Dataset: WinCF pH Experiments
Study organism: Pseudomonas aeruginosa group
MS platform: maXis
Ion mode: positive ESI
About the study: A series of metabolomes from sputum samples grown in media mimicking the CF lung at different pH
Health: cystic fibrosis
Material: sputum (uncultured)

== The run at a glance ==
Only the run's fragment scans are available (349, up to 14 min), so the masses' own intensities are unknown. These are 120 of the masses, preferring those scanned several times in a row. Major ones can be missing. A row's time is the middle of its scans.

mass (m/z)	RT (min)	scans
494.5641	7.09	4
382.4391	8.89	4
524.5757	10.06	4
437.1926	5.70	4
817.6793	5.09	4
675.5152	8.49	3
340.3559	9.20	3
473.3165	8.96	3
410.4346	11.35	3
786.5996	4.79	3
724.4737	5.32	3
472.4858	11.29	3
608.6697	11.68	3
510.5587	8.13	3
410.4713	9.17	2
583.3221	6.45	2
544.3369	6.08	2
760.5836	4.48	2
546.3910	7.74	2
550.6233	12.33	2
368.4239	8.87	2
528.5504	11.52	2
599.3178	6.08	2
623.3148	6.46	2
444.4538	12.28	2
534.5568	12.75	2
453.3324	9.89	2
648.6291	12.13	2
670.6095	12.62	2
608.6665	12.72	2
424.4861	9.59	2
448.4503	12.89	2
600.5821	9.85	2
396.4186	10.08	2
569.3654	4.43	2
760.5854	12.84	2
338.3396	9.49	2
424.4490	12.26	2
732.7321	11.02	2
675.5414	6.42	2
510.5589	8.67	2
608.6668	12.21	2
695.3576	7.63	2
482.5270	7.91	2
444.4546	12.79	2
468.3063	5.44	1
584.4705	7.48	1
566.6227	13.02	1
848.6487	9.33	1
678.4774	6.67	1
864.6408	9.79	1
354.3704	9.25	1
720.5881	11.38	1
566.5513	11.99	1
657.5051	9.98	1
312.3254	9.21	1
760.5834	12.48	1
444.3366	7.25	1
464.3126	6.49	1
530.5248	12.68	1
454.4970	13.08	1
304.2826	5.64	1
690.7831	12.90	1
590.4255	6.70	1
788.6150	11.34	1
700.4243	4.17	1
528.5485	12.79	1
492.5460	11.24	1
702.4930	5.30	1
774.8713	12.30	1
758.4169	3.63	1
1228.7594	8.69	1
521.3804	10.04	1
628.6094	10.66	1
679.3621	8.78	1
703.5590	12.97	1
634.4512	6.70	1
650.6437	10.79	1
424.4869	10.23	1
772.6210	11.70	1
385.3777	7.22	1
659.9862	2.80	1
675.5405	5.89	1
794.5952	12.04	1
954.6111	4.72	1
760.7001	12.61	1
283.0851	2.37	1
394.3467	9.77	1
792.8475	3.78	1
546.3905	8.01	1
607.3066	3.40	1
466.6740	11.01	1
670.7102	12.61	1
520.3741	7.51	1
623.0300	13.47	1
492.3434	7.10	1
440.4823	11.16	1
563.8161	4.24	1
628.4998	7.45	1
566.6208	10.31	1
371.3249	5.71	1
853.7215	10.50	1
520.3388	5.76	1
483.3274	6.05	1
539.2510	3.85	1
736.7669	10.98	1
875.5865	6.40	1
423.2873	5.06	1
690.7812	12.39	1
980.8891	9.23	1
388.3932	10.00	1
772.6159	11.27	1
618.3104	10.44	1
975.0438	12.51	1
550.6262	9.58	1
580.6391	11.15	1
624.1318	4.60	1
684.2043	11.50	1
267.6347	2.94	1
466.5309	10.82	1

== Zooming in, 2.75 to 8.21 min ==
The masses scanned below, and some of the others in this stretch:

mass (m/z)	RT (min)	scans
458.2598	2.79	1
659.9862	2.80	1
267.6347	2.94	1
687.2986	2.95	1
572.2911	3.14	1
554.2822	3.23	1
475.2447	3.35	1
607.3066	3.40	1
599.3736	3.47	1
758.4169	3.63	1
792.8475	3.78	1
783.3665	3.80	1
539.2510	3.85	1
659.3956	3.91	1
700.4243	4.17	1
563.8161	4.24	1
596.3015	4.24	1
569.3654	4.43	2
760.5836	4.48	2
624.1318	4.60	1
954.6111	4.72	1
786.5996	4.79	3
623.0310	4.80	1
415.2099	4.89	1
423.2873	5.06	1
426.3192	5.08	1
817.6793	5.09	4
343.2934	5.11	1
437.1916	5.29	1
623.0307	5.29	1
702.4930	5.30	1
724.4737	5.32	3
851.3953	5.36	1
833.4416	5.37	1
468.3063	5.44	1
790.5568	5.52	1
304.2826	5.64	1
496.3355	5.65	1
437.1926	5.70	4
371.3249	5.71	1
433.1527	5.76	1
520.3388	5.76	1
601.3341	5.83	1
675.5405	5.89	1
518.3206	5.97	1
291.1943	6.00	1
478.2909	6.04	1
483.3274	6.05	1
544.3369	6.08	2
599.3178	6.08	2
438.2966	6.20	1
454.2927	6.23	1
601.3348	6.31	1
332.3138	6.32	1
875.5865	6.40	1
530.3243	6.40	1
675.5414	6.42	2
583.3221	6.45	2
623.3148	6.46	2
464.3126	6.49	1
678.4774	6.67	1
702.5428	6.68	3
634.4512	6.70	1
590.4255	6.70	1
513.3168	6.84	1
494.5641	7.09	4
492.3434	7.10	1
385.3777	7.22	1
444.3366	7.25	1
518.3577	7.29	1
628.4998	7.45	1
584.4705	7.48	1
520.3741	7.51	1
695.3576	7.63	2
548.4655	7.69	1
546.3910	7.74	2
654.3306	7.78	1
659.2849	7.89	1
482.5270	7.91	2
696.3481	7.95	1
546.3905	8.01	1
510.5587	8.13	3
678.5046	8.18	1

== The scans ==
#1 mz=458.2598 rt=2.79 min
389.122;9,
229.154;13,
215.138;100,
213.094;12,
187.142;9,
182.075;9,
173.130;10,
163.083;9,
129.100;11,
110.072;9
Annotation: No confident match or formula.

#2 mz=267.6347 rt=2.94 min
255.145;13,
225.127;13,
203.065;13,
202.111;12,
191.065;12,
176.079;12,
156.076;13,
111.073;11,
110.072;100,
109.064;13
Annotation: Unassigned.

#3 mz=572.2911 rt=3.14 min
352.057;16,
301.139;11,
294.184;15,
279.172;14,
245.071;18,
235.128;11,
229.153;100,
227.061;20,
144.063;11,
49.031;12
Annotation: Ion C25H42N5O10+, likely [M+H]+ of C25H41N5O10; structure open. A better scan would help confirm this.

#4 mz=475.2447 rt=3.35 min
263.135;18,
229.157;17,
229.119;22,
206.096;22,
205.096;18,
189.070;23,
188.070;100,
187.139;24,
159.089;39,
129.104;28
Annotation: Peaks explained: 229.119 C11H13N6+, 206.096 C15H12N+, 189.070 C15H9+, 188.070 C11H10NO2+. Ion formula probably C26H31N6O3+.
Possible structures for C26H30N6O3 [M+H]+ (probability): Macimorelin, CC(C)(N)C(=O)NC(Cc1c[nH]c2ccccc12)C(=O)NC(Cc1c[nH]c2ccccc12)NC=O: 0.46; not listed: 0.54

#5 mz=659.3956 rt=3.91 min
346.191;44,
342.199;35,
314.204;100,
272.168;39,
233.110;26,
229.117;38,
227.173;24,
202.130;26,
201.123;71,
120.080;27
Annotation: Fragments with one fitting formula: 120.080 C8H10N+. Commonly read as 120.080 (phenylalanine immonium), though other structures fit.

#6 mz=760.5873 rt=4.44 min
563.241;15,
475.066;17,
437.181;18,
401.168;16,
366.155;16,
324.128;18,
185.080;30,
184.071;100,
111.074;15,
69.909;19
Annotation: Composition C42H83NO8P+; not identified further.

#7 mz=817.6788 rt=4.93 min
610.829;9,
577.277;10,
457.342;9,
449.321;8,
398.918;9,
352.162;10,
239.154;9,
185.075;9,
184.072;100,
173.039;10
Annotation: A weak lead: PC O-38:2, C46H90NO7P, [M+NH4]+.

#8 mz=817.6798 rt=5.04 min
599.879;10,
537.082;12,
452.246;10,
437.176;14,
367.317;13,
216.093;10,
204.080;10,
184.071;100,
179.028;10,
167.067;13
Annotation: Ion formula probably C46H94N2O7P+.

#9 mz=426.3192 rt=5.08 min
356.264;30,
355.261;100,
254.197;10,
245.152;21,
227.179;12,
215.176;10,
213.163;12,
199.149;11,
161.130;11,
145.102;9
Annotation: Fragment formulas: 355.261 C24H35O2+, 227.179 C17H23+, 213.163 C16H21+, 199.149 C15H19+. [M+NH4]+ of C24H40O5: cholic acid, CC(CCC(=O)O)C1CCC2C3C(O)CC4CC(O)CCC4(C)C3CC(O)C12C, or an isomer much like it.
Possible structures for C24H40O5 [M+NH4]+ (probability): cholic acid, CC(CCC(=O)O)C1CCC2C3C(O)CC4CC(O)CCC4(C)C3CC(O)C12C: 0.33; CC(CCC(=O)O)C1C(O)CC2C3C(O)CC4CCCCC4(C)C3CC(O)C21C: 0.06; CC(CCC(=O)O)C1CC(O)C2C3CCC4CC(O)CCC4(C)C3C(O)CC12C: 0.06; avicholic acid, CC(CCC(=O)O)C1C(O)CC2C3C(O)CC4CC(O)CCC4(C)C3CCC21C: 0.05; CC(CCC(=O)O)C1CCC2C3C(O)CC4CC(O)CCC4(C)C3C(O)CC12C: 0.03; not listed: 0.47

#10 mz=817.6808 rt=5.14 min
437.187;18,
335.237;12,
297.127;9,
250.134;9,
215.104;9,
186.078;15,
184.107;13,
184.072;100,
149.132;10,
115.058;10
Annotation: A weak lead: PC O-38:2, C46H90NO7P, [M+NH4]+.

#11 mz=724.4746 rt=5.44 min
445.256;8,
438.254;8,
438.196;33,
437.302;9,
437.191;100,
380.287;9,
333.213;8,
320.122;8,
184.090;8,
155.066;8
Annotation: Ion formula probably C41H67NNaO8+. Another ion of the same compound would help confirm this.

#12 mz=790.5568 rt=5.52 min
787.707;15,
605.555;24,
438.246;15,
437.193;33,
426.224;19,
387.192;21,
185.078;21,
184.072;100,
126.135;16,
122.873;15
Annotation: A weak lead: PC 34:2;O2, C42H80NO10P, [M+H]+.

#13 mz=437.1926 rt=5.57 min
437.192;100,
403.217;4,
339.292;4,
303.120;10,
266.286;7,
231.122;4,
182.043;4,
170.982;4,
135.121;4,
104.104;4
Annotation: Not annotated.

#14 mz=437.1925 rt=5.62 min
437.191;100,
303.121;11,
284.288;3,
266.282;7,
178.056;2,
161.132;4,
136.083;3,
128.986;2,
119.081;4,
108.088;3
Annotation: Ion formula probably C24H30NaO6+. A better scan would help confirm this.

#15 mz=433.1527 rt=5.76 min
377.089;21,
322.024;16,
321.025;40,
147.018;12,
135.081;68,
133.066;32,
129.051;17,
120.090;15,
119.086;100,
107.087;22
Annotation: Mass differences fit C4H8 to 377.089. Fragments with one fitting formula: 135.081 C9H11O+, 119.086 C9H11+.

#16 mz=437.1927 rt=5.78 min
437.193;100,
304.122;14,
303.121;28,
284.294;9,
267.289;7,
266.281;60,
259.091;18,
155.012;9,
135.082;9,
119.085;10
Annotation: Ion formula probably C24H30NaO6+.

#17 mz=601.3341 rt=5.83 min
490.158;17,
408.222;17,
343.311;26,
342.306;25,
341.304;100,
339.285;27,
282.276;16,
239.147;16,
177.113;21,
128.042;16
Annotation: Assigned ions: 341.304 C21H41O3+, 239.147 C10H23O6+, 177.113 C8H17O4+. A weak lead: LPI 18:0, C27H53O12P, [M+H]+.

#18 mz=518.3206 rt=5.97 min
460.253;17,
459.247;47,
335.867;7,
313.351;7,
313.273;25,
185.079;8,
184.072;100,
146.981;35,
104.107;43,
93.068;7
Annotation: Composition C24H50NNaO7P+; not identified further. Class: Glycerophospholipids.

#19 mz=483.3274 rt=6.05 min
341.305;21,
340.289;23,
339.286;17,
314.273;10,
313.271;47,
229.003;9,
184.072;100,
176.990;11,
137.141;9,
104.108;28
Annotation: Fragments with one fitting formula: 104.108 C5H14NO+. Commonly read as 104.108 (choline), though other structures fit.

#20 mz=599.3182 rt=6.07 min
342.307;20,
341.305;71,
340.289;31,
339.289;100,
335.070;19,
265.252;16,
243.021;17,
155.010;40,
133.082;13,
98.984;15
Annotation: Probably LPI 18:1, C27H51O12P, as [M+H]+.

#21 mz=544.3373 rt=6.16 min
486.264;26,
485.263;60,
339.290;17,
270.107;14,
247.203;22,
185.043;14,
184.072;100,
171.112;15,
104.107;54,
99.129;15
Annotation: Mass differences fit C3H9N to 485.263. Ion formula probably C26H52NNaO7P+.

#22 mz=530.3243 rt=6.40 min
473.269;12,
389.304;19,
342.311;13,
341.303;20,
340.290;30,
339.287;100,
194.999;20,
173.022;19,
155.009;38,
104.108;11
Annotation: Mass differences fit C2H8NO4P to 389.304. Ion formula probably C27H49NO7P+. A better scan would help confirm this.

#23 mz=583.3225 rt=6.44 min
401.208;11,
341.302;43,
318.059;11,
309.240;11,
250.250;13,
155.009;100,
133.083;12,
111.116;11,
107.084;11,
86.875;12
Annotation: Fragments with one fitting formula: 111.116 C8H15+.

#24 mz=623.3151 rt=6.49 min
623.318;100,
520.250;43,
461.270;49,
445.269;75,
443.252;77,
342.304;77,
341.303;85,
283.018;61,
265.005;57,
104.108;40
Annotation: Mass differences fit C6H12O6 to 443.252. Ion formula probably C27H53NaO12P+. A better scan would help confirm this.

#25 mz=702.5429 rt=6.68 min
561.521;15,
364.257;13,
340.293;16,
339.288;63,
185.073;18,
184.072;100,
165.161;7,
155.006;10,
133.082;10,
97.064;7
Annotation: Mass differences fit C2H8NO4P to 561.521. Ion formula probably C39H77NO7P+.

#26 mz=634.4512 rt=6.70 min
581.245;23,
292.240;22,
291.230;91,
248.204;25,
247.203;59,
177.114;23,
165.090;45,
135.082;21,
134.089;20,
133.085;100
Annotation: Assigned product ions: 291.230 C19H31O2+, 165.090 C10H13O2+, 133.085 C6H13O3+. Composition C33H64NO10+; not identified further.

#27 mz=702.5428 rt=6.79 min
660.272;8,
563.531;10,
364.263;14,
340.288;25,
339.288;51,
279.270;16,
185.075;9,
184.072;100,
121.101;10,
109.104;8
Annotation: Ion formula probably C39H77NO7P+.

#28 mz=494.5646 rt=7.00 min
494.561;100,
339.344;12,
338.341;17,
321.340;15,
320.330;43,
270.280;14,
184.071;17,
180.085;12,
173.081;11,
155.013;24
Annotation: No annotation.

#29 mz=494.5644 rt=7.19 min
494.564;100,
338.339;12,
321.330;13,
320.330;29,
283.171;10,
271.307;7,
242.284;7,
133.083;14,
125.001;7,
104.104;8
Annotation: Ion formula probably C34H72N+. A better scan would help confirm this.

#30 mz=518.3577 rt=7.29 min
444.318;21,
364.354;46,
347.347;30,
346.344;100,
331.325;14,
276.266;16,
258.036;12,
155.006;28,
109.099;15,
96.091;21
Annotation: No annotation.

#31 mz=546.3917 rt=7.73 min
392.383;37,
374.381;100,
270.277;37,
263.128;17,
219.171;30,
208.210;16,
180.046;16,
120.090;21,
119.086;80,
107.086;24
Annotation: Fragments with one fitting formula: 119.086 C9H11+, 107.086 C8H11+.

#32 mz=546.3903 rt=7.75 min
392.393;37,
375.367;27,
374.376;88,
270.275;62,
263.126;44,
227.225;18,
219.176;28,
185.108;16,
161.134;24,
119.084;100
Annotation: Unknown.

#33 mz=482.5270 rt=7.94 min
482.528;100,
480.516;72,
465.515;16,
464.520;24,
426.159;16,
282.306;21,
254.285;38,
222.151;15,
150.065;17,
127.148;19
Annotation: Fragments with one fitting formula: 127.148 C9H19+. Tentative formulas, best first: C32H68NO+, score 0.63. Top candidate: [M+H]+ of C32H67NO.

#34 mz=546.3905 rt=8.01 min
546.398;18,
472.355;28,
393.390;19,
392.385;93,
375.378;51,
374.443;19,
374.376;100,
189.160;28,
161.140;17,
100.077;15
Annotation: Fragments with one fitting formula: 161.140 C6H17N4O+.

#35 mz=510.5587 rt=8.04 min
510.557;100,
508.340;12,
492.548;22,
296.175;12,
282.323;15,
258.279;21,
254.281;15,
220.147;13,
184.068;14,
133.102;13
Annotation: Mass differences fit H2O to 492.548. Ion formula probably C34H72NO+. A better scan would help confirm this. Much of the strong signal is not assigned to this ion.

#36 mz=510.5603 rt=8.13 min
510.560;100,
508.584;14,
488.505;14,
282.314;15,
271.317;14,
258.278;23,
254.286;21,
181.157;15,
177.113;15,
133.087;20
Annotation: Ion formula probably C34H72NO+. A better scan would help confirm this.

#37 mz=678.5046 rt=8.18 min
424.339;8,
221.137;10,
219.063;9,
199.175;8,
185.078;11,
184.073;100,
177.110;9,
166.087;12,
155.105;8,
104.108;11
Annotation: Fragments are those of a phosphatidylcholine. Mass fits PC 28:0, C36H72NO8P, as [M+H]+.

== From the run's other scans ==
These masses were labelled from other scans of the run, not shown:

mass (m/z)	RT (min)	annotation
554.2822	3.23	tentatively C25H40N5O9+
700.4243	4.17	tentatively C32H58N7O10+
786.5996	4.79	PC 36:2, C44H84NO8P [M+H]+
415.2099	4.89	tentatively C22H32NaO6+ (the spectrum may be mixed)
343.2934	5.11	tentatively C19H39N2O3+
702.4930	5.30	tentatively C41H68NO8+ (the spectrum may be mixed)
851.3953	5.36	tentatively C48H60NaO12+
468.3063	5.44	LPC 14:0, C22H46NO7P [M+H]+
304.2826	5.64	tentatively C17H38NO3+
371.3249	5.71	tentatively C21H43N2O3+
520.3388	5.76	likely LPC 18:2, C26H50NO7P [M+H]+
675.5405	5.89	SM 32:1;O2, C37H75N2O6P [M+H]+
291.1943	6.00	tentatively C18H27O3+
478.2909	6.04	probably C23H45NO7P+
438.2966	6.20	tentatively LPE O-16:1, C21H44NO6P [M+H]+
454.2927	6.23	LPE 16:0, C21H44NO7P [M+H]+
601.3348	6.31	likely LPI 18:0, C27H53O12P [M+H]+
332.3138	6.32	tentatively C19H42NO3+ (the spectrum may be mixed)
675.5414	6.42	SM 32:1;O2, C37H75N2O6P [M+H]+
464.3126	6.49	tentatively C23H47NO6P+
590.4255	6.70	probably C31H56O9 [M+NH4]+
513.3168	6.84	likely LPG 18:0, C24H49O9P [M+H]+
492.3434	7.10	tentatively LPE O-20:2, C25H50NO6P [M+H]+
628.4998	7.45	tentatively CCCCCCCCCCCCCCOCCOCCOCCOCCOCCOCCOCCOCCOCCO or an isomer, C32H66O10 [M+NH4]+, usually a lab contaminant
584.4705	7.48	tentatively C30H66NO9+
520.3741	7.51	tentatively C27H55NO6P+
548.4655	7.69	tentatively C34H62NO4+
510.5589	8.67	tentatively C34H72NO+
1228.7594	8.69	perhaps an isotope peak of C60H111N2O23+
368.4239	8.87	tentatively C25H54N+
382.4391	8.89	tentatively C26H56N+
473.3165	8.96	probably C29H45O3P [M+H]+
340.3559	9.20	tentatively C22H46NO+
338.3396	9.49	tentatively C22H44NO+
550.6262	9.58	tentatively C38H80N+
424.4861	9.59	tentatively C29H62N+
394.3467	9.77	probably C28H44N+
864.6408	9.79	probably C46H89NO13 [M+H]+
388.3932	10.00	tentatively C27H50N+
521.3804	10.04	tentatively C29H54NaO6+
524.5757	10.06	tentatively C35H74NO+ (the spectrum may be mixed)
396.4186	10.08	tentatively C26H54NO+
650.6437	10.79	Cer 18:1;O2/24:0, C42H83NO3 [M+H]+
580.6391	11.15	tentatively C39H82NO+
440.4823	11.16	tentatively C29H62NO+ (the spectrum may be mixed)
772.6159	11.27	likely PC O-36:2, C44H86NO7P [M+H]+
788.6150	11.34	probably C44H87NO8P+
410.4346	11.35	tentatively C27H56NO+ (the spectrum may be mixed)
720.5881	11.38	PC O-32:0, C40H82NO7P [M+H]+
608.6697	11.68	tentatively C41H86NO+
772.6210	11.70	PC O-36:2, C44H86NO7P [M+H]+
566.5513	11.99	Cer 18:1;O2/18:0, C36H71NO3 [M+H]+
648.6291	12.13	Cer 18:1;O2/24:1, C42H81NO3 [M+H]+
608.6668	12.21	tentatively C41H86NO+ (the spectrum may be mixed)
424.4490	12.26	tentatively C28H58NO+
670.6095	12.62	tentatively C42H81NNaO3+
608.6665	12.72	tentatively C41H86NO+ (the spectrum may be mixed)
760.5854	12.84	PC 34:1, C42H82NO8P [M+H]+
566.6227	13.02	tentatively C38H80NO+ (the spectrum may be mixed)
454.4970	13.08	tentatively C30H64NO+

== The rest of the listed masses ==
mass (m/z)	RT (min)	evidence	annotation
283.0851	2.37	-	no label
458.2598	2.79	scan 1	no label
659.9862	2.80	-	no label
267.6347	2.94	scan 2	no label
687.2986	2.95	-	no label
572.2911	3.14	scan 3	probably C25H41N5O10 [M+H]+
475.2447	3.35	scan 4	tentatively C26H31N6O3+
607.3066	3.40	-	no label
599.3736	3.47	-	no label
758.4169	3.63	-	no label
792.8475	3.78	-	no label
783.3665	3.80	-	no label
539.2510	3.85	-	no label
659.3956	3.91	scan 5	no label
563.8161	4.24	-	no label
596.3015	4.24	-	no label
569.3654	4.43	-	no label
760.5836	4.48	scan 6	probably C42H83NO8P+
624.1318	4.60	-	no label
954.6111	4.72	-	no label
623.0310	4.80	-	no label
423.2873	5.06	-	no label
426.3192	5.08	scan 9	cholic acid or an isomer, C24H40O5 [M+NH4]+
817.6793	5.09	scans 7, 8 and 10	tentatively PC O-38:2, C46H90NO7P [M+NH4]+
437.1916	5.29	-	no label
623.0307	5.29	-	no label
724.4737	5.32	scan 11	tentatively C41H67NNaO8+
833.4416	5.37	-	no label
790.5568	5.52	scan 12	tentatively PC 34:2;O2, C42H80NO10P [M+H]+
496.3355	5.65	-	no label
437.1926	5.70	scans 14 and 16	tentatively C24H30NaO6+
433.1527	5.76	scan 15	no label
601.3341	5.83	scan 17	tentatively LPI 18:0, C27H53O12P [M+H]+
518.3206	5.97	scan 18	C24H50NNaO7P+
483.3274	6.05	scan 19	no label
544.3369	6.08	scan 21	tentatively C26H52NNaO7P+
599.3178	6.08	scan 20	likely LPI 18:1, C27H51O12P [M+H]+
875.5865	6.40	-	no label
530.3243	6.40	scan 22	tentatively C27H49NO7P+
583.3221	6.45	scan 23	no label
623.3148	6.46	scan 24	tentatively C27H53NaO12P+
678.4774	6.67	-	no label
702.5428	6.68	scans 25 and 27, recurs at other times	tentatively C39H77NO7P+ (perhaps background, or a peak's tail)
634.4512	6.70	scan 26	C33H64NO10+
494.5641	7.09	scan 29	tentatively C34H72N+
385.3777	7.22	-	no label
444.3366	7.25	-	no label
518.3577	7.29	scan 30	no label
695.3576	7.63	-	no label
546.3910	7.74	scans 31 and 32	no label
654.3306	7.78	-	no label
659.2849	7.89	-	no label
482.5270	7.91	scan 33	no label
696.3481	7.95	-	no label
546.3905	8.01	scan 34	no label
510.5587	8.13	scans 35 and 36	tentatively C34H72NO+ (the spectrum may be mixed)
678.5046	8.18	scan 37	PC 28:0, C36H72NO8P [M+H]+
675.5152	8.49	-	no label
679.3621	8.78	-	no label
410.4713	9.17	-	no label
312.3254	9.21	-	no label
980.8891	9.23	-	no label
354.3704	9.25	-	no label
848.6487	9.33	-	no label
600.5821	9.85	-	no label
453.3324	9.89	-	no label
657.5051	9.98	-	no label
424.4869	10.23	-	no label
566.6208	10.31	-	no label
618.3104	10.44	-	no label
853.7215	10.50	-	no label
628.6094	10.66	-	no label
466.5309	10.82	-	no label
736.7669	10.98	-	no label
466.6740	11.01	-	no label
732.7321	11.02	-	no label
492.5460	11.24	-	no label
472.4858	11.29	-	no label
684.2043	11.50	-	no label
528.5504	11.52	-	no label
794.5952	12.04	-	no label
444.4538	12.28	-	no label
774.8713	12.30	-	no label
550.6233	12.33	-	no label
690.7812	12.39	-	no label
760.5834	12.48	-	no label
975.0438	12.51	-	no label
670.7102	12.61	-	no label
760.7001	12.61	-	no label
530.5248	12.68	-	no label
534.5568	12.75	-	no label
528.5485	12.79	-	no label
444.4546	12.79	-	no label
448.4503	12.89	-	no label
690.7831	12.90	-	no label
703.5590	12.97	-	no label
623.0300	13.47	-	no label